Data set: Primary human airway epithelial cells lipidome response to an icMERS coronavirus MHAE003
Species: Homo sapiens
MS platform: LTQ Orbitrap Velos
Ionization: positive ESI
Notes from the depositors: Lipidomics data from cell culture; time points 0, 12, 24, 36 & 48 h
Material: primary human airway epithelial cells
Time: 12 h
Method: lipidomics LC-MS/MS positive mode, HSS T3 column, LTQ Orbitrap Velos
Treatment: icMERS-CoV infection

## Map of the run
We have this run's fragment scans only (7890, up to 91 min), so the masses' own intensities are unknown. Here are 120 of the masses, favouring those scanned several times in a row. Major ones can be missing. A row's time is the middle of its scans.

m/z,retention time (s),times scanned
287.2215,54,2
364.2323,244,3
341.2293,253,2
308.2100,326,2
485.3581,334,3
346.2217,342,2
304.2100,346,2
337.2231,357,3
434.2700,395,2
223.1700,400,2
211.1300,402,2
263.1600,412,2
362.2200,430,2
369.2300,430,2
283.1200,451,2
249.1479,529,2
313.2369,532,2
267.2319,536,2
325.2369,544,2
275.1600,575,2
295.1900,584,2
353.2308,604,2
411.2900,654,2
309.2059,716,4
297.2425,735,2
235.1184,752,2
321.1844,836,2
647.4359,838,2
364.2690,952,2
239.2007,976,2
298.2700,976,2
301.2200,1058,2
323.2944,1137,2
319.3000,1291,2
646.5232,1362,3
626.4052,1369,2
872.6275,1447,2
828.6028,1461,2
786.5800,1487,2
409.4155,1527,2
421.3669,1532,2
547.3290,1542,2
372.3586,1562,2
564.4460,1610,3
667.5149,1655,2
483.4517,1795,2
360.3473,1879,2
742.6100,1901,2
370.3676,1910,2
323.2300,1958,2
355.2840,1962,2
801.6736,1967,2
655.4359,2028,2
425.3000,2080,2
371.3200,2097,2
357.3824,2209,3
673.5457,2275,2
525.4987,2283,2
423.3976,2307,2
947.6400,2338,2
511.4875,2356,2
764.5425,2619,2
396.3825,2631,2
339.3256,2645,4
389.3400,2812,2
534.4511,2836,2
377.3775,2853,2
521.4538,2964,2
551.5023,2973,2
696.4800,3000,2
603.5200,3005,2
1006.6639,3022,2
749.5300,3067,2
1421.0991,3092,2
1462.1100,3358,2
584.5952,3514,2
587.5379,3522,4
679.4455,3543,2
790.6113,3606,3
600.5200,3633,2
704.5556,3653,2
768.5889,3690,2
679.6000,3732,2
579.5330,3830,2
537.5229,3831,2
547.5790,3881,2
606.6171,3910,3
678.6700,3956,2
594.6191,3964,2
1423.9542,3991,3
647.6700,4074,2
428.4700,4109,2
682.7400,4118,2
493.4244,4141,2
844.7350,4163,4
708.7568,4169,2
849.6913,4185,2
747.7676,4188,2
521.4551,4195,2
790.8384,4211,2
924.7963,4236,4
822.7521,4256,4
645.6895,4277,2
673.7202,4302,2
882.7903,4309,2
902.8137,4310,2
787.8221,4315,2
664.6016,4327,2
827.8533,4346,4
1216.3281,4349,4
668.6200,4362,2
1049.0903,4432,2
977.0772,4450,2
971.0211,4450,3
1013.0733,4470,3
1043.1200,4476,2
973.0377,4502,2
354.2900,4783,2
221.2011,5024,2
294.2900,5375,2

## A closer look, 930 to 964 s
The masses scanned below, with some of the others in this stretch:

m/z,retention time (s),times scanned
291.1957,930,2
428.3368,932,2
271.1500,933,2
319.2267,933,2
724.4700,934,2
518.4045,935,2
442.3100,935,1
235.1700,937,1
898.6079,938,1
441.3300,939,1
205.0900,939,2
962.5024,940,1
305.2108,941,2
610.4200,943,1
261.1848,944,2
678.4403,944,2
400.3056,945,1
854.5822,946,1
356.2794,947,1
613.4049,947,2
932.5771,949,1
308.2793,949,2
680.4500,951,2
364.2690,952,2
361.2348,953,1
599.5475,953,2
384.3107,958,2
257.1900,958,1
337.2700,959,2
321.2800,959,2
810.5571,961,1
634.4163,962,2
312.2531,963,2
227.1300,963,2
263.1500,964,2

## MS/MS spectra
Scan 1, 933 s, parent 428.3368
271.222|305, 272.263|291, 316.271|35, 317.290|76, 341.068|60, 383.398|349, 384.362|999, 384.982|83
Ion formula C24H46NO5+; adduct and structure open. A better scan would help confirm this. Much of the strong signal is not assigned to this ion.

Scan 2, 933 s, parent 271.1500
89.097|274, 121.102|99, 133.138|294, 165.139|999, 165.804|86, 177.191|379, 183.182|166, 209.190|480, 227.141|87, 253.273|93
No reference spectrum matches. No confident formula. Fragments with one fitting formula: 121.102 C9H13+, 89.097 C5H13O+.

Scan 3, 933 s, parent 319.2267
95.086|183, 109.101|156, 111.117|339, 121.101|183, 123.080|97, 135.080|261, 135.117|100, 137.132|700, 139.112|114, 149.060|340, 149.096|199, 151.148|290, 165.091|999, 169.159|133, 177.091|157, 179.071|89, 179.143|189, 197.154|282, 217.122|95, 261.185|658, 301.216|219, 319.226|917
Ion formula C20H31O3+; adduct and structure open. Estimated probability 0.99.
Assigned peaks: 95.086 = C7H11+; 109.101 = C8H13+; 111.117 = C8H15+; 121.101 = C9H13+; 123.080 = C8H11O+; 135.080 = C9H11O+; 135.117 = C10H15+; 137.132 = C10H17+; 139.112 = C9H15O+; 149.060 = C9H9O2+; 149.096 = C10H13O+; 151.148 = C11H19+; 165.091 = C10H13O2+; 169.159 = C11H21O+; 177.091 = C11H13O2+; 179.071 = C10H11O3+; 179.143 = C12H19O+; 197.154 = C12H21O2+; 217.122 = C14H17O2+; 261.185 = C17H25O2+; 301.216 = C20H29O2+; 319.226 = C20H31O3+ (precursor)

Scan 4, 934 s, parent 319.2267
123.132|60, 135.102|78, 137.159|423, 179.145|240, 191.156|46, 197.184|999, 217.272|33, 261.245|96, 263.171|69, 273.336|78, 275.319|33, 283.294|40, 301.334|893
Ion formula C20H31O3+; adduct and structure open. A better scan would help confirm this. Much of the strong signal is not assigned to this ion.

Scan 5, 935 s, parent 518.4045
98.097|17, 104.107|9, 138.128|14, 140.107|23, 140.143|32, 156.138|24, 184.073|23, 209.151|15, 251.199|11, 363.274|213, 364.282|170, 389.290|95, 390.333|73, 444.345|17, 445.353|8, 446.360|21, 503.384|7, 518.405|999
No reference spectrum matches. Candidate ion formulas, none certain: C28H56NO7+, score 0.74. Under C28H56NO7+: peaks explained: 389.290 C21H41O6+, 363.274 C19H39O6+, 156.138 C9H18NO+.

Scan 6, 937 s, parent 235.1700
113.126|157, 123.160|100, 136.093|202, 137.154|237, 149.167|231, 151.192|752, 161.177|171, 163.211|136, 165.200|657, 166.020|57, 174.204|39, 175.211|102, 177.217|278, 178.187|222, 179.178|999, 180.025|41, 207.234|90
Ion formula probably C15H23O2+. A better scan would help confirm this. Much of the strong signal is not assigned to this ion.

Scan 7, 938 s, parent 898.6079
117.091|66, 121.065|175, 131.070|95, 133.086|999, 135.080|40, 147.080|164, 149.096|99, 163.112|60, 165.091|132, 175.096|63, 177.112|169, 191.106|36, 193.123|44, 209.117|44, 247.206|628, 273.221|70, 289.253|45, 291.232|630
[M+NH4]+ of C45H84O16; a weak lead is CCCCCCCCCc1ccc(OCCOCCOCCOCCOCCOCCOCCOCCOCCOCCOCCOCCOCCOCCOCCO)cc1 or something close to it. Estimated probability 0.52.
Possible structures for C45H84O16 [M+NH4]+ (probability): CCCCCCCCCc1ccc(OCCOCCOCCOCCOCCOCCOCCOCCOCCOCCOCCOCCOCCOCCOCCO)cc1 (25%); CCCCCC(C)(CC)c1ccc(OCCOCCOCCOCCOCCOCCOCCOCCOCCOCCOCCOCCOCCOCCOCCO)cc1 (4%); other (71%)
Assigned peaks: 117.091 = C6H13O2+; 121.065 = C8H9O+; 131.070 = C6H11O3+; 133.086 = C6H13O3+; 135.080 = C9H11O+; 147.080 = C10H11O+; 149.096 = C10H13O+; 163.112 = C11H15O+; 165.091 = C10H13O2+; 175.096 = C8H15O4+; 177.112 = C8H17O4+; 193.123 = C12H17O2+; 209.117 = C12H17O3+; 247.206 = C17H27O+; 273.221 = C19H29O+; 289.253 = C20H33O+; 291.232 = C19H31O2+

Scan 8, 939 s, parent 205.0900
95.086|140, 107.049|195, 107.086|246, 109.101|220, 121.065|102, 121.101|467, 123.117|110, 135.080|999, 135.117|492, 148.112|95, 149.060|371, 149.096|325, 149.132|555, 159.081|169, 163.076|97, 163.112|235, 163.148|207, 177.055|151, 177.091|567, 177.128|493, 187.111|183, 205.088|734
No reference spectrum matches. No confident formula. Fragments with one fitting formula: 123.117 C9H15+, 109.101 C8H13+, 95.086 C7H11+.

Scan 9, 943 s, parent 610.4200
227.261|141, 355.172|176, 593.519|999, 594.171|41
Likely siloxane background ion. A better scan would help confirm this. Estimated probability 0.93.

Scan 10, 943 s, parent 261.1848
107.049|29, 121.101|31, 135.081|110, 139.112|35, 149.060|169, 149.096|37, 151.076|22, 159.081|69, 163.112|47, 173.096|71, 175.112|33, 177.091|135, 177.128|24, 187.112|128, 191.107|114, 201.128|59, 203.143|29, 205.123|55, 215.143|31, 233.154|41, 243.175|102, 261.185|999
Ion C17H25O2+, likely [M+H]+ of C17H24O2; structure open. Estimated probability 0.85.
Assigned peaks: 107.049 = C7H7O+; 121.101 = C9H13+; 135.081 = C9H11O+; 139.112 = C9H15O+; 149.060 = C9H9O2+; 149.096 = C10H13O+; 151.076 = C9H11O2+; 159.081 = C11H11O+; 163.112 = C11H15O+; 173.096 = C12H13O+; 175.112 = C12H15O+; 177.091 = C11H13O2+; 177.128 = C12H17O+; 187.112 = C13H15O+; 191.107 = C12H15O2+; 201.128 = C14H17O+; 203.143 = C14H19O+; 205.123 = C13H17O2+; 215.143 = C15H19O+; 233.154 = C15H21O2+; 243.175 = C17H23O+; 261.185 = C17H25O2+ (precursor)

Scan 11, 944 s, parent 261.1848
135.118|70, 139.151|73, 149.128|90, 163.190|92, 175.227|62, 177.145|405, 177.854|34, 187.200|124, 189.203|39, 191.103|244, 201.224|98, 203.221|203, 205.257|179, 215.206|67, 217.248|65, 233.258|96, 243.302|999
Ion formula C17H25O2+; adduct and structure open. A better scan would help confirm this. Much of the strong signal is not assigned to this ion.

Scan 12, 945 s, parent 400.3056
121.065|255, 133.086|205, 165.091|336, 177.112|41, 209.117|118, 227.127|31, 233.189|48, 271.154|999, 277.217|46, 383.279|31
Likely Triton X-45(n=4), CC(C)(C)CC(C)(C)c1ccc(OCCOCCOCCOCCO)cc1 (C22H38O5, [M+NH4]+). Estimated probability 0.74.
Possible structures for C22H38O5 [M+NH4]+ (probability): Triton X-45(n=4), CC(C)(C)CC(C)(C)c1ccc(OCCOCCOCCOCCO)cc1 (74%); CCCCCC(C)(C)c1ccc(OCCOCCOCCOCCO)cc1 (4%); other (22%)
Assigned peaks: 121.065 = C8H9O+; 165.091 = C10H13O2+; 209.117 = C12H17O3+; 271.154 = C14H23O5+

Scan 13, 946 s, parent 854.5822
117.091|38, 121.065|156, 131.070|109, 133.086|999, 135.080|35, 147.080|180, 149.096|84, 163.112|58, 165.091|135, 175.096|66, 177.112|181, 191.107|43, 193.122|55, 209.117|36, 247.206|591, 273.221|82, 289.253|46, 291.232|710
[M+NH4]+ of C43H80O15; a weak lead is CCCCCCCCCc1ccc(OCCOCCOCCOCCOCCOCCOCCOCCOCCOCCOCCOCCOCCOCCO)cc1 or something close to it. Estimated probability 0.52. Likely class: Phenol ethers.
Possible structures for C43H80O15 [M+NH4]+ (probability): CCCCCCCCCc1ccc(OCCOCCOCCOCCOCCOCCOCCOCCOCCOCCOCCOCCOCCOCCO)cc1 (23%); CCC(C)CCC(CC)c1ccc(OCCOCCOCCOCCOCCOCCOCCOCCOCCOCCOCCOCCOCCOCCO)cc1 (4%); CCCCCCC(C)(C)c1ccc(OCCOCCOCCOCCOCCOCCOCCOCCOCCOCCOCCOCCOCCOCCO)cc1 (3%); other (70%)
Assigned peaks: 121.065 = C8H9O+; 131.070 = C6H11O3+; 133.086 = C6H13O3+; 147.080 = C10H11O+; 149.096 = C10H13O+; 163.112 = C11H15O+; 165.091 = C10H13O2+; 175.096 = C8H15O4+; 177.112 = C8H17O4+; 191.107 = C12H15O2+; 193.122 = C12H17O2+; 247.206 = C17H27O+; 273.221 = C19H29O+; 289.253 = C20H33O+; 291.232 = C19H31O2+

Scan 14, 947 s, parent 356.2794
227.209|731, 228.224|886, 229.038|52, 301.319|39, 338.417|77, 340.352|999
Ion formula C20H38NO4+; adduct and structure open. A better scan would help confirm this. Much of the strong signal is not assigned to this ion.

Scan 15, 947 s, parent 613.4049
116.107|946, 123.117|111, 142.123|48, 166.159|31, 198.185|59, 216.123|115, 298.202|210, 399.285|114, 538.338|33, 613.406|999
Ion C32H57N2O9+, likely [M+H]+ of C32H56N2O9; structure open. Estimated probability 0.76.
Assigned peaks: 116.107 = C6H14NO+; 123.117 = C9H15+; 142.123 = C8H16NO+; 198.185 = C12H24NO+; 216.123 = C10H18NO4+; 298.202 = C16H28NO4+; 399.285 = C21H39N2O5+; 613.406 = C32H57N2O9+ (precursor)

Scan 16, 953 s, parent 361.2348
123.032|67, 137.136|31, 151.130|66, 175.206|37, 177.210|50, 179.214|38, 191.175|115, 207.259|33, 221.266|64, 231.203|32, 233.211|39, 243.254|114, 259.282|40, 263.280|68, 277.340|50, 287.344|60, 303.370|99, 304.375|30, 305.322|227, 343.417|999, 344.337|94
Ion formula probably C20H34NaO4+. This ion alone may not settle the call.

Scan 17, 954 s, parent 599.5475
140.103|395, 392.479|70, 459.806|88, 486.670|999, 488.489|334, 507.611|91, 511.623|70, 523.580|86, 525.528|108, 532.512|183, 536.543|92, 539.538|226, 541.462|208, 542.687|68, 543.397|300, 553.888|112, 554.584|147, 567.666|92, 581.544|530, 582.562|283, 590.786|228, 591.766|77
Likely inorganic or metal-containing ion. Estimated probability 0.65.

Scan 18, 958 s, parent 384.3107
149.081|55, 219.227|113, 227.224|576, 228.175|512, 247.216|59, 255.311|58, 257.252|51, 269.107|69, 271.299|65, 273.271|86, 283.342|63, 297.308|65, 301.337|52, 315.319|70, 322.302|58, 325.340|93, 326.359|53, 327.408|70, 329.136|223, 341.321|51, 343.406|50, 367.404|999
Ion formula probably C22H42NO4+. A better scan would help confirm this. Much of the strong signal is not assigned to this ion.

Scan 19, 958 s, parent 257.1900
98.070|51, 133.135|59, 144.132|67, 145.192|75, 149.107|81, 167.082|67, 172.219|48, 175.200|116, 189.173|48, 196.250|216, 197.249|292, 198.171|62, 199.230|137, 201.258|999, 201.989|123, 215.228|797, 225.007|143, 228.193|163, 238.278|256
Ion formula probably C18H25O+. A better scan would help confirm this. Much of the strong signal is not assigned to this ion.

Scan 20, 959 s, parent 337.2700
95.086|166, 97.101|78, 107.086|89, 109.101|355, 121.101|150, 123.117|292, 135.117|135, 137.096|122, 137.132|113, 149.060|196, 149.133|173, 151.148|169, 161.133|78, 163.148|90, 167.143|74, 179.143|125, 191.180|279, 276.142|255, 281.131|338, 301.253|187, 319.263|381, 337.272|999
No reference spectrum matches. No confident formula. Fragments with one fitting formula: 137.132 C10H17+, 135.117 C10H15+, 123.117 C9H15+, 121.101 C9H13+, 109.101 C8H13+, 107.086 C8H11+, 97.101 C7H13+, 95.086 C7H11+.

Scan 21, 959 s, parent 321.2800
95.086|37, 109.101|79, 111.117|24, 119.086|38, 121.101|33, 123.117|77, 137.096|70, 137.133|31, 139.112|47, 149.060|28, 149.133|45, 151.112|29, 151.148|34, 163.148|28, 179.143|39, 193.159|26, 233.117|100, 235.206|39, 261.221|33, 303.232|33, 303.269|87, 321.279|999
Ion C21H37O2+, likely [M+H]+ of C21H36O2; structure open. Estimated probability 0.75.
Assigned peaks: 95.086 = C7H11+; 109.101 = C8H13+; 111.117 = C8H15+; 119.086 = C9H11+; 121.101 = C9H13+; 123.117 = C9H15+; 137.096 = C9H13O+; 137.133 = C10H17+; 139.112 = C9H15O+; 149.133 = C11H17+; 151.112 = C10H15O+; 151.148 = C11H19+; 163.148 = C12H19+; 179.143 = C12H19O+; 193.159 = C13H21O+; 235.206 = C16H27O+; 261.221 = C18H29O+; 303.269 = C21H35O+; 321.279 = C21H37O2+ (precursor)

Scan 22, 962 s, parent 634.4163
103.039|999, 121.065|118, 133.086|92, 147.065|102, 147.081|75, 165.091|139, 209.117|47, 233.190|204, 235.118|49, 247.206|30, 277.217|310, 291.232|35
Ion C32H60NO11+, likely [M+NH4]+ of C32H56O11; structure open. Estimated probability 0.92.
Possible structures for C32H56O11 [M+NH4]+ (probability): CC(C)(C)CC(C)(C)c1ccc(OCCOCCOCCOCCOCCOCCOCCOCCOCC(=O)O)cc1 (in silico) (16%); CCCCCCCCc1ccc(OCCOCCOCCOCCOCCOCCOCCOCCOCC(=O)O)cc1 (7%); CCCCCCCCc1ccccc1OCCOCCOCCOCCOCCOCCOCCOCCOCC(=O)O (4%); other (73%)
Assigned peaks: 103.039 = C4H7O3+; 121.065 = C8H9O+; 133.086 = C6H13O3+; 147.065 = C6H11O4+; 147.081 = C10H11O+; 165.091 = C10H13O2+; 209.117 = C12H17O3+; 233.190 = C16H25O+; 235.118 = C10H19O6+; 277.217 = C18H29O2+

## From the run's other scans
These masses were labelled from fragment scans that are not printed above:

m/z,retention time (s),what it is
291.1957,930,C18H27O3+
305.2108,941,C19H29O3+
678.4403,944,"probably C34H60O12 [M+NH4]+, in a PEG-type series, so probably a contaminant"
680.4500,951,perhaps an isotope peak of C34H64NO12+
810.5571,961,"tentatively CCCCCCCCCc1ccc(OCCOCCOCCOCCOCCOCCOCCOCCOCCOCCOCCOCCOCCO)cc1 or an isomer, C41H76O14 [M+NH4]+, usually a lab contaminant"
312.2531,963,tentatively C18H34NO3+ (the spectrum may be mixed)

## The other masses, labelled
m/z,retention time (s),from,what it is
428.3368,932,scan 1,probably C24H46NO5+ (the spectrum may be mixed)
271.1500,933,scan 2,unknown
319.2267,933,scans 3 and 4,C20H31O3+
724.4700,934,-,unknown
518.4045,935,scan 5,unknown
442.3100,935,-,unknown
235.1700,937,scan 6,tentatively C15H23O2+ (the spectrum may be mixed)
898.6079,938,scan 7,"tentatively CCCCCCCCCc1ccc(OCCOCCOCCOCCOCCOCCOCCOCCOCCOCCOCCOCCOCCOCCOCCO)cc1 or an isomer, C45H84O16 [M+NH4]+, usually a lab contaminant"
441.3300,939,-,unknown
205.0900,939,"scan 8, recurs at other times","unknown (perhaps background, or a peak's tail)"
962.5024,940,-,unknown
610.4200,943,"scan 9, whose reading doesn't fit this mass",unknown
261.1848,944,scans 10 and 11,probably C17H24O2 [M+H]+
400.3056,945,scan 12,"likely Triton X-45(n=4), C22H38O5 [M+NH4]+, usually a lab contaminant"
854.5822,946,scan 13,"tentatively CCCCCCCCCc1ccc(OCCOCCOCCOCCOCCOCCOCCOCCOCCOCCOCCOCCOCCOCCO)cc1 or an isomer, C43H80O15 [M+NH4]+, usually a lab contaminant"
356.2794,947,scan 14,probably C20H38NO4+ (the spectrum may be mixed)
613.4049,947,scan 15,probably C32H56N2O9 [M+H]+
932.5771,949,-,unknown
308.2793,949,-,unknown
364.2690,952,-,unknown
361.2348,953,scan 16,tentatively C20H34NaO4+
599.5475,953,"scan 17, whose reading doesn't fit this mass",unknown
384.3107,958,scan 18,tentatively C22H42NO4+ (the spectrum may be mixed)
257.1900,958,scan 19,tentatively C18H25O+ (the spectrum may be mixed)
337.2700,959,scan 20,unknown
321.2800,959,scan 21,probably C21H36O2 [M+H]+
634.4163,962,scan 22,"probably C32H56O11 [M+NH4]+, in a PEG-type series, so probably a contaminant"
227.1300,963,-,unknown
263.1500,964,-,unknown